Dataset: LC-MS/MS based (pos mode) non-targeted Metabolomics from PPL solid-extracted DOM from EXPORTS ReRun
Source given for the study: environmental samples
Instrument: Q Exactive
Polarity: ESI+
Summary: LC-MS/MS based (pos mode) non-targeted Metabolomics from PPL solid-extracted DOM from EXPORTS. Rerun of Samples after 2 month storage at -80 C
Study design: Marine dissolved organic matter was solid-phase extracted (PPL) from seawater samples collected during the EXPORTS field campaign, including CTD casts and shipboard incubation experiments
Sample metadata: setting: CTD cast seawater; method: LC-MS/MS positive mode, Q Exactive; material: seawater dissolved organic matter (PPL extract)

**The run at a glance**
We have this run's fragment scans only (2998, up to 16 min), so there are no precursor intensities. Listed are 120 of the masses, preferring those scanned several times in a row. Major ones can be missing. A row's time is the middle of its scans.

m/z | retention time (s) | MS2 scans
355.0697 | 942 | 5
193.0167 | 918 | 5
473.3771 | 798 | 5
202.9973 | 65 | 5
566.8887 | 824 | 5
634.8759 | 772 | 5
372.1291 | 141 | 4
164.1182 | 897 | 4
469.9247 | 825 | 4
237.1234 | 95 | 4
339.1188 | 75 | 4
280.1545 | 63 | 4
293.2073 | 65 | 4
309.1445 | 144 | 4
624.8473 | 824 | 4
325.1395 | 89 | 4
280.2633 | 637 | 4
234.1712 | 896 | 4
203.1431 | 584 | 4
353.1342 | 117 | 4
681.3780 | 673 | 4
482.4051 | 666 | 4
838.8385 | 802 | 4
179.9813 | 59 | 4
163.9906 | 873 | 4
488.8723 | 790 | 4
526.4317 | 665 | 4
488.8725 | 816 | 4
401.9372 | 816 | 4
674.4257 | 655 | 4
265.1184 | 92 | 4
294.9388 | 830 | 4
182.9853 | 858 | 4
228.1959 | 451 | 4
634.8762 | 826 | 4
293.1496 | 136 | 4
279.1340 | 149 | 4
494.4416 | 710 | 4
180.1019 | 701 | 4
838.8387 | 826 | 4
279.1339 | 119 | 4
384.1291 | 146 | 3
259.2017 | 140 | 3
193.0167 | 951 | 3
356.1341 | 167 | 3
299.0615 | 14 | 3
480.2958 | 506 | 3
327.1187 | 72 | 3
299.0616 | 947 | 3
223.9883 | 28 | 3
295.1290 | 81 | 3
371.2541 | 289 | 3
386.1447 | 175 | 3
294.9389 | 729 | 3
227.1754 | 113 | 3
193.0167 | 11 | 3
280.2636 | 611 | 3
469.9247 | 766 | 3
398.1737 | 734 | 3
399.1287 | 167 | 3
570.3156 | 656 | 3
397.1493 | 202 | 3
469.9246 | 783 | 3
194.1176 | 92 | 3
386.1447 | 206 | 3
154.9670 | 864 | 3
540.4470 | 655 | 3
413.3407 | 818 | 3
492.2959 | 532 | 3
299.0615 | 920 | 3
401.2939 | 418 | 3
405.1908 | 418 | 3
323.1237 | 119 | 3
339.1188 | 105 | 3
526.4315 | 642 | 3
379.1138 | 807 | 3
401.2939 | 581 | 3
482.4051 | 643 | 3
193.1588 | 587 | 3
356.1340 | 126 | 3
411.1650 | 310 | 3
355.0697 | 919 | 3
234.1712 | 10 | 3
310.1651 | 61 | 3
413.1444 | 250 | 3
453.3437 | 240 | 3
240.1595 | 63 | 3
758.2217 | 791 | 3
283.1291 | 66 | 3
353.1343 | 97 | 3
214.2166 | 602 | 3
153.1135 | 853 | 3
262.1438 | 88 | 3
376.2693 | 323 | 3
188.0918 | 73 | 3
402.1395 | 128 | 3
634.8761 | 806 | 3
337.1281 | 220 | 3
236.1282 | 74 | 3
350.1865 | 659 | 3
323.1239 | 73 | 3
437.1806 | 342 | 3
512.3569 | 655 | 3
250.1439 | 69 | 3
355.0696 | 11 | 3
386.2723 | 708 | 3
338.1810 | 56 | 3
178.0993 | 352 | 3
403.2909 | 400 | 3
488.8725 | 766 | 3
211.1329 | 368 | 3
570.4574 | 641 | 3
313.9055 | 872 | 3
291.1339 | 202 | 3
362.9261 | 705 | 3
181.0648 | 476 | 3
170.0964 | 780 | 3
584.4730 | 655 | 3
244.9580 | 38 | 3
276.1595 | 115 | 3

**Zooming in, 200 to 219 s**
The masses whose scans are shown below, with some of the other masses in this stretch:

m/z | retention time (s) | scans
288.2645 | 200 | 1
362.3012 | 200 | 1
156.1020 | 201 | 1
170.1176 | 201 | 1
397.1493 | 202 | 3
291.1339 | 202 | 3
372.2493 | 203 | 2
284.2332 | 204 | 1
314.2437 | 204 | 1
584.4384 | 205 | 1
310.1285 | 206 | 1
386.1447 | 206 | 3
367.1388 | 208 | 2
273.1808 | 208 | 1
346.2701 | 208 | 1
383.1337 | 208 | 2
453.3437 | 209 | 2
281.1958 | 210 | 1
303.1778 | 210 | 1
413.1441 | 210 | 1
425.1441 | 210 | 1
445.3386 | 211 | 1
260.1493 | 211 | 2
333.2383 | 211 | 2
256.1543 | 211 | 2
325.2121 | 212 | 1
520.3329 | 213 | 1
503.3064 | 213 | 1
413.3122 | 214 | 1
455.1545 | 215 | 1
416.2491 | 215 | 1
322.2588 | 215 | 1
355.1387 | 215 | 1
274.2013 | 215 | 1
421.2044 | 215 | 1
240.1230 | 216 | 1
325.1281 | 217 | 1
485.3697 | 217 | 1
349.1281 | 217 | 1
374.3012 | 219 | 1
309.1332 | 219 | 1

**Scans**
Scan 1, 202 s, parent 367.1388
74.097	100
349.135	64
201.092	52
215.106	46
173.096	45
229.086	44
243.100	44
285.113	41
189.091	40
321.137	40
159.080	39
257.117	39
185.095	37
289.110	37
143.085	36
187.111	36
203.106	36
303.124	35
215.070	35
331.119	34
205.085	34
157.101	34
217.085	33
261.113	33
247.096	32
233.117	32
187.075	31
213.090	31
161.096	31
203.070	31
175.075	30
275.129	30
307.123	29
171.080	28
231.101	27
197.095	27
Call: Ion formula C18H23O8+; adduct and structure open. This scan alone may not settle the call.

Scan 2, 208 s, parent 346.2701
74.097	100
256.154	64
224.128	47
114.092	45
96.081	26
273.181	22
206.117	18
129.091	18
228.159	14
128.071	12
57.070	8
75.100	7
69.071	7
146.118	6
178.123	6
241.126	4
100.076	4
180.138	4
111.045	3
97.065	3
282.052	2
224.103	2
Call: Ion formula probably C17H36N3O4+. This scan alone may not settle the call.
Assigned peaks: 178.123 C11H16NO+ | 146.118 C7H16NO2+ | 129.091 C7H13O2+ | 128.071 C6H10NO2+ | 114.092 C6H12NO+ | 96.081 C6H10N+ | 74.097 C4H12N+ | 69.071 C5H9+ | 57.070 C4H9+

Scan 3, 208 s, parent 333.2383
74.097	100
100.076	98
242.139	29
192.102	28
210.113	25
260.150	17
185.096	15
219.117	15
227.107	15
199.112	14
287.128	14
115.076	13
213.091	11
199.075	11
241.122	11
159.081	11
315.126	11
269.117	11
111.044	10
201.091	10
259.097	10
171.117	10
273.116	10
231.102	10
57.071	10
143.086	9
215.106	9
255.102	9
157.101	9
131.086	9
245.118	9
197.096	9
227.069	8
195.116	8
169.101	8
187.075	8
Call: Ion formula probably C16H33N2O5+.
Assigned peaks: 260.150 C12H22NO5+ (C4H11N lost) | 171.117 C13H15+ | 169.101 C13H13+ | 159.081 C11H11O+ | 143.086 C11H11+ | 131.086 C10H11+ | 115.076 C6H11O2+ | 111.044 C6H7O2+ | 100.076 C5H10NO+ | 74.097 C4H12N+ | 57.071 C4H9+

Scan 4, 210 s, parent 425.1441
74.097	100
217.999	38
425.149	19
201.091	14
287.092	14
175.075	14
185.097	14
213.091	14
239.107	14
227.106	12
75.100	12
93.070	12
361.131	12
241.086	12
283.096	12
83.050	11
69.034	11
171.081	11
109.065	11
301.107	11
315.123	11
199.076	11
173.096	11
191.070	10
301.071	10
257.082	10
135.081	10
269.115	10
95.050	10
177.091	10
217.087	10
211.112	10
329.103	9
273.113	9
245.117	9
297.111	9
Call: Ion formula probably C20H25O10+. This scan alone may not settle the call.

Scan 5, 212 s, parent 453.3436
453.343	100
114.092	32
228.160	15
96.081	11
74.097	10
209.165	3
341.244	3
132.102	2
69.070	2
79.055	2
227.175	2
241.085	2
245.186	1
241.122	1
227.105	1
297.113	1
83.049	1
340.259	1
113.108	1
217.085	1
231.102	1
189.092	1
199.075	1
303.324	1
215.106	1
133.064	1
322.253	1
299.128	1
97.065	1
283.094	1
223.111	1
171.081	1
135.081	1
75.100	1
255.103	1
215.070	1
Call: Likely formula C24H44N4O4 ([M+H]+, ion C24H45N4O4+). This scan alone may not settle the call.
Candidates for C24H44N4O4 [M+H]+, with the chance of each: 0.16 O=C1CCCCCNC(=O)CCCCCNC(=O)CCCCCNC(=O)CCCCCN1 | 0.84 other
Assigned peaks: 453.343 precursor | 341.244 C18H33N2O4+ | 245.186 C12H25N2O3+ | 241.122 C16H17O2+ | 228.160 C12H22NO3+ | 227.175 C12H23N2O2+ | 209.165 C12H21N2O+ | 132.102 C6H14NO2+ | 114.092 C6H12NO+ | 96.081 C6H10N+ | 83.049 C5H7O+ | 79.055 C6H7+ | 74.097 C4H12N+ | 69.070 C5H9+

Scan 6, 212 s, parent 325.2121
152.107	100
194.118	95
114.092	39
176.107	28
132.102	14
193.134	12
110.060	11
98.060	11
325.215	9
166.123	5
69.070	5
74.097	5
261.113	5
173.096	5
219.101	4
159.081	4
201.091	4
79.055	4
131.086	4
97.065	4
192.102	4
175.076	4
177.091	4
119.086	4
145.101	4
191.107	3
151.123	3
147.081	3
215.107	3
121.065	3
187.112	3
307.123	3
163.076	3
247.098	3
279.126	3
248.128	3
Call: Likely formula C17H28N2O4 ([M+H]+, ion C17H29N2O4+).
Candidates for C17H28N2O4 [M+H]+, with the chance of each: 0.10 C#CCCC(=O)NCCCCCC(=O)NCCCCCC(=O)O (in silico) | 0.90 other
Assigned peaks: 325.215 precursor | 194.118 C11H16NO2+ | 193.134 C11H17N2O+ | 176.107 C11H14NO+ | 173.096 C12H13O+ | 166.123 C10H16NO+ | 159.081 C11H11O+ | 152.107 C9H14NO+ | 132.102 C6H14NO2+ | 131.086 C10H11+ | 114.092 C6H12NO+ | 110.060 C6H8NO+ | 98.060 C5H8NO+ | 97.065 C6H9O+ | 79.055 C6H7+ | 74.097 C4H12N+ | 69.070 C5H9+

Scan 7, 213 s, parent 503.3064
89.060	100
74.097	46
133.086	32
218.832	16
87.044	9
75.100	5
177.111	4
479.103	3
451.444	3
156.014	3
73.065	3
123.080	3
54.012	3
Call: Tentatively undecaethylene glycol, OCCOCCOCCOCCOCCOCCOCCOCCOCCOCCOCCO (C22H46O12, [M+H]+). This ion alone may not settle the call.
Assigned peaks: 133.086 C6H13O3+ | 89.060 C4H9O2+ | 87.044 C4H7O2+

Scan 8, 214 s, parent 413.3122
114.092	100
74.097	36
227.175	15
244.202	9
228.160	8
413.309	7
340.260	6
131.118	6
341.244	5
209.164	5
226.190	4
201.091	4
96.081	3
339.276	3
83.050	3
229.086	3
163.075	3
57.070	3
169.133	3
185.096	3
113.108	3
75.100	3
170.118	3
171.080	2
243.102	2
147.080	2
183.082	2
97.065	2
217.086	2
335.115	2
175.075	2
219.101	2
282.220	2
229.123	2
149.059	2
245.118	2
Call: Ion formula probably C21H41N4O4+.
Assigned peaks: 413.309 precursor | 341.244 C18H33N2O4+ (C3H8N2 lost) | 340.260 C18H34N3O3+ (C3H7NO lost) | 244.202 C12H26N3O2+ | 228.160 C12H22NO3+ | 227.175 C12H23N2O2+ | 131.118 C6H15N2O+ | 114.092 C6H12NO+ | 74.097 C4H12N+

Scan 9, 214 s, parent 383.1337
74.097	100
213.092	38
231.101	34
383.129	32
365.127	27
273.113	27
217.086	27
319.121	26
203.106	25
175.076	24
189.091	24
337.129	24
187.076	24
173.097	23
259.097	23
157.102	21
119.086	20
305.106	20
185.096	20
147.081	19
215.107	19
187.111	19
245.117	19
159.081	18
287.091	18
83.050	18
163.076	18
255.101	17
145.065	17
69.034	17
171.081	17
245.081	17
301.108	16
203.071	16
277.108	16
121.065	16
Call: Likely formula C18H22O9 ([M+H]+, ion C18H23O9+).
Assigned peaks: 337.129 C17H21O7+ (CH2O2 lost) | 301.108 C17H17O5+ | 287.091 C16H15O5+ | 277.108 C15H17O5+ | 273.113 C16H17O4+ | 259.097 C15H15O4+ | 245.117 C15H17O3+ | 217.086 C13H13O3+ | 215.107 C14H15O2+ | 213.092 C14H13O2+ | 203.106 C13H15O2+ | 203.071 C12H11O3+ | 189.091 C12H13O2+ | 187.111 C13H15O+ | 187.076 C12H11O2+ | 185.096 C13H13O+ | 175.076 C11H11O2+ | 173.097 C12H13O+ | 171.081 C12H11O+ | 163.076 C10H11O2+ | 159.081 C11H11O+ | 157.102 C12H13+ | 147.081 C10H11O+ | 145.065 C10H9O+ | 121.065 C8H9O+ | 119.086 C9H11+ | 83.050 C5H7O+ | 69.034 C4H5O+

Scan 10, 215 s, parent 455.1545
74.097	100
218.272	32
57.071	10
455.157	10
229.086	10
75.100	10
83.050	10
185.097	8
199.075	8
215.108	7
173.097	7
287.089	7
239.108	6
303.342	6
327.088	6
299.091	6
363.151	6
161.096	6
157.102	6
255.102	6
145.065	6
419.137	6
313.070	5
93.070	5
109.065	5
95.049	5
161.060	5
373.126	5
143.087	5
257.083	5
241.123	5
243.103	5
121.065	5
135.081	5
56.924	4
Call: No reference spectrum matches. No confident formula. By mass alone: 157.102 C12H13+, 121.065 C8H9O+, 109.065 C7H9O+, 95.049 C6H7O+, 93.070 C7H9+, 83.050 C5H7O+, 74.097 C4H12N+.

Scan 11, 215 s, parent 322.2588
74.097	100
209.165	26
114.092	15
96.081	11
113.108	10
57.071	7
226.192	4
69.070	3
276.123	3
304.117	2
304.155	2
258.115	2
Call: Ion formula probably C16H36NO5+. This scan alone may not settle the call.
Assigned peaks: 57.071 C4H9+

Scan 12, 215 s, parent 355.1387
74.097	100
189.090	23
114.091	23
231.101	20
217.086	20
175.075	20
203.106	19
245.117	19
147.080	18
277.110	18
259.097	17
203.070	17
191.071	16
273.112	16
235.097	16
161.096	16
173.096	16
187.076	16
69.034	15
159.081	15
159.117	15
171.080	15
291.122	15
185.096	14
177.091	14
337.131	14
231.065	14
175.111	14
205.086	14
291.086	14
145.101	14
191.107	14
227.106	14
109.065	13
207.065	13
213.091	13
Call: Likely formula C17H22O8 ([M+H]+, ion C17H23O8+).
Assigned peaks: 259.097 C15H15O4+ | 245.117 C15H17O3+ | 235.097 C13H15O4+ | 217.086 C13H13O3+ | 213.091 C14H13O2+ | 205.086 C12H13O3+ | 191.107 C12H15O2+ | 191.071 C11H11O3+ | 187.076 C12H11O2+ | 185.096 C13H13O+ | 177.091 C11H13O2+ | 175.075 C11H11O2+ | 173.096 C12H13O+ | 171.080 C12H11O+ | 161.096 C11H13O+ | 159.117 C12H15+ | 159.081 C11H11O+ | 147.080 C10H11O+ | 145.101 C11H13+ | 109.065 C7H9O+ | 69.034 C4H5O+

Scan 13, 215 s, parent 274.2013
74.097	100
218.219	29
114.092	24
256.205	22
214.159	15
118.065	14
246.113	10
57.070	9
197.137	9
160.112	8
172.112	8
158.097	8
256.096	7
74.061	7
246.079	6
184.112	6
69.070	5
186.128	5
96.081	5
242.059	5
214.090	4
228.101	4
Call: Ion formula C14H28NO4+; adduct and structure open. This scan alone may not settle the call.
Assigned peaks: 186.128 C13H16N+ | 172.112 C12H14N+ | 160.112 C11H14N+ | 158.097 C11H12N+ | 118.065 C8H8N+ | 114.092 C6H12NO+ | 96.081 C6H10N+ | 74.097 C4H12N+ | 74.061 C3H8NO+ | 69.070 C5H9+ | 57.070 C4H9+

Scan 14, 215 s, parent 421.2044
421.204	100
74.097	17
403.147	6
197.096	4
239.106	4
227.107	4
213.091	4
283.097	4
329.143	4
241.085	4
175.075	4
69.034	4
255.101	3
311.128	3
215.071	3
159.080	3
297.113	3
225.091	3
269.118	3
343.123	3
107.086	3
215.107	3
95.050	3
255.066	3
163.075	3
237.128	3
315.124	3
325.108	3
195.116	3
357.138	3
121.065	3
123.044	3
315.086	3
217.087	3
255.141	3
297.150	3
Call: Ion formula probably C17H34NaO10+. This ion alone may not settle the call.

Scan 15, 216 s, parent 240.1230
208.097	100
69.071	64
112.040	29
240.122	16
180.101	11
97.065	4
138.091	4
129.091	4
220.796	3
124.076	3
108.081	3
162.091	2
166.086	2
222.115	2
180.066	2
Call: Likely formula C12H17NO4 ([M+H]+, ion C12H18NO4+).
Assigned peaks: 240.122 precursor | 208.097 C11H14NO3+ (CH4O lost) | 138.091 C8H12NO+ | 112.040 C5H6NO2+ | 97.065 C6H9O+ | 69.071 C5H9+

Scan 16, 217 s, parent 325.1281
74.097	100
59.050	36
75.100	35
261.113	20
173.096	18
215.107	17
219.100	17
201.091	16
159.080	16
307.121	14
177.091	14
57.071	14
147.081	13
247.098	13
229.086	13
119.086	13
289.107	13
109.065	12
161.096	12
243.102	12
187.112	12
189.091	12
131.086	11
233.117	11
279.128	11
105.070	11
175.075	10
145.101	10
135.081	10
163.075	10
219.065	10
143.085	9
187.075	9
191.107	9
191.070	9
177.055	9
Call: Likely formula C16H20O7 ([M+H]+, ion C16H21O7+).
Assigned peaks: 289.107 C16H17O5+ (2 H2O lost) | 261.113 C15H17O4+ (CH2O2 + H2O lost) | 247.098 C14H15O4+ (C2H6O3 lost) | 243.102 C15H15O3+ | 233.117 C14H17O3+ (C2H4O4 lost) | 229.086 C14H13O3+ | 219.065 C12H11O4+ | 215.107 C14H15O2+ | 201.091 C13H13O2+ | 191.107 C12H15O2+ | 191.070 C11H11O3+ | 189.091 C12H13O2+ | 187.112 C13H15O+ | 187.075 C12H11O2+ | 177.091 C11H13O2+ | 177.055 C10H9O3+ | 175.075 C11H11O2+ | 173.096 C12H13O+ | 163.075 C10H11O2+ | 161.096 C11H13O+ | 159.080 C11H11O+ | 147.081 C10H11O+ | 145.101 C11H13+ | 143.085 C11H11+ | 135.081 C9H11O+ | 131.086 C10H11+ | 119.086 C9H11+ | 109.065 C7H9O+ | 105.070 C8H9+ | 59.050 C3H7O+ | 57.071 C4H9+

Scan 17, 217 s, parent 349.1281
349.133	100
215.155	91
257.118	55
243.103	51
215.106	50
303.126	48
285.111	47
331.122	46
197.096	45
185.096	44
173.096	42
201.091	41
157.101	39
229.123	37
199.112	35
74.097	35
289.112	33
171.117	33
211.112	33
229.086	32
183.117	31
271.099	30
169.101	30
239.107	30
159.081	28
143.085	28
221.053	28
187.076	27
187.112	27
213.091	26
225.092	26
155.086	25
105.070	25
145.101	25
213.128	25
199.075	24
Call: Likely formula C18H20O7 ([M+H]+, ion C18H21O7+).
Assigned peaks: 349.133 precursor | 257.118 C16H17O3+ (C2H4O4 lost) | 243.103 C15H15O3+ | 239.107 C16H15O2+ | 229.123 C15H17O2+ | 229.086 C14H13O3+ | 225.092 C15H13O2+ | 213.128 C15H17O+ | 213.091 C14H13O2+ | 211.112 C15H15O+ | 201.091 C13H13O2+ | 199.112 C14H15O+ | 197.096 C14H13O+ | 187.112 C13H15O+ | 187.076 C12H11O2+ | 183.117 C14H15+ | 173.096 C12H13O+ | 171.117 C13H15+ | 169.101 C13H13+ | 159.081 C11H11O+ | 157.101 C12H13+ | 155.086 C12H11+ | 145.101 C11H13+ | 143.085 C11H11+ | 105.070 C8H9+

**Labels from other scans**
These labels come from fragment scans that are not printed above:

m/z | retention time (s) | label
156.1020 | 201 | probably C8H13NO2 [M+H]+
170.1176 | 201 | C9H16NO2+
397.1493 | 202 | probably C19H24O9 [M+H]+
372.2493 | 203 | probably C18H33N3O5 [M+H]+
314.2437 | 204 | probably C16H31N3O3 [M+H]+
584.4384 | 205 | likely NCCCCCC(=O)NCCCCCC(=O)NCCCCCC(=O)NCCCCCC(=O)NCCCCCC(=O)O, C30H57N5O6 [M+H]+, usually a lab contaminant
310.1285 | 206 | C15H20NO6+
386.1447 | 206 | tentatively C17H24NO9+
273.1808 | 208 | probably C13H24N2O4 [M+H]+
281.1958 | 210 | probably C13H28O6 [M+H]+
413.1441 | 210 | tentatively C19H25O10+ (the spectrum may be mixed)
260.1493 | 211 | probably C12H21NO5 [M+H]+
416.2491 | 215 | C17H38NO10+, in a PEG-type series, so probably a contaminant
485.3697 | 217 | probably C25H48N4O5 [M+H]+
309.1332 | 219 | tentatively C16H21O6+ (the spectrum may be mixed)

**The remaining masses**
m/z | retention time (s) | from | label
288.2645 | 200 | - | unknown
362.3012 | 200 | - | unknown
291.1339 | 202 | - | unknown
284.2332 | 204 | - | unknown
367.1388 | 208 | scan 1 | probably C18H23O8+
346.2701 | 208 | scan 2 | tentatively C17H36N3O4+
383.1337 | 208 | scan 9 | probably C18H22O9 [M+H]+
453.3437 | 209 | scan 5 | probably C24H44N4O4 [M+H]+
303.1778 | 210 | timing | probably [M+Na]+ of the molecule that gives 281.1958 (C13H28O6)
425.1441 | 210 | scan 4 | tentatively C20H25O10+
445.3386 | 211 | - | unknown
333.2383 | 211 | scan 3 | tentatively C16H33N2O5+
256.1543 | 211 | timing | probably [M+H-NH3]+ of the molecule that gives 273.1808 (C13H24N2O4)
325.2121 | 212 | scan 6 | probably C17H28N2O4 [M+H]+
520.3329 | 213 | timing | probably [M+NH4]+ of the molecule that gives 503.3064 (tentatively undecaethylene glycol), usually a lab contaminant
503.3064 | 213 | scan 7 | tentatively undecaethylene glycol, C22H46O12 [M+H]+, usually a lab contaminant
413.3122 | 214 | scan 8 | tentatively C21H41N4O4+
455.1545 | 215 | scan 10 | unknown
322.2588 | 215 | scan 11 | tentatively C16H36NO5+
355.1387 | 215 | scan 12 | probably C17H22O8 [M+H]+
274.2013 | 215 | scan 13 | probably C14H28NO4+
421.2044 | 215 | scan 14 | tentatively C17H34NaO10+
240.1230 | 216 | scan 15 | probably C12H17NO4 [M+H]+
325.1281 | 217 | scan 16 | probably C16H20O7 [M+H]+
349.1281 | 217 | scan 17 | probably C18H20O7 [M+H]+
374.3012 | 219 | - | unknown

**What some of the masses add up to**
- At 208 s, 2 masses probably come from one molecule, C13H24N2O4: 273.1808 [M+H]+ and 256.1543 [M+H-NH3]+.
- At 210 s, 2 masses probably come from one molecule, C13H28O6: 281.1958 [M+H]+ and 303.1778 [M+Na]+.
- At 213 s, 2 masses probably come from one molecule, tentatively undecaethylene glycol (C22H46O12), usually a lab contaminant: 503.3064 [M+H]+ and 520.3329 [M+NH4]+.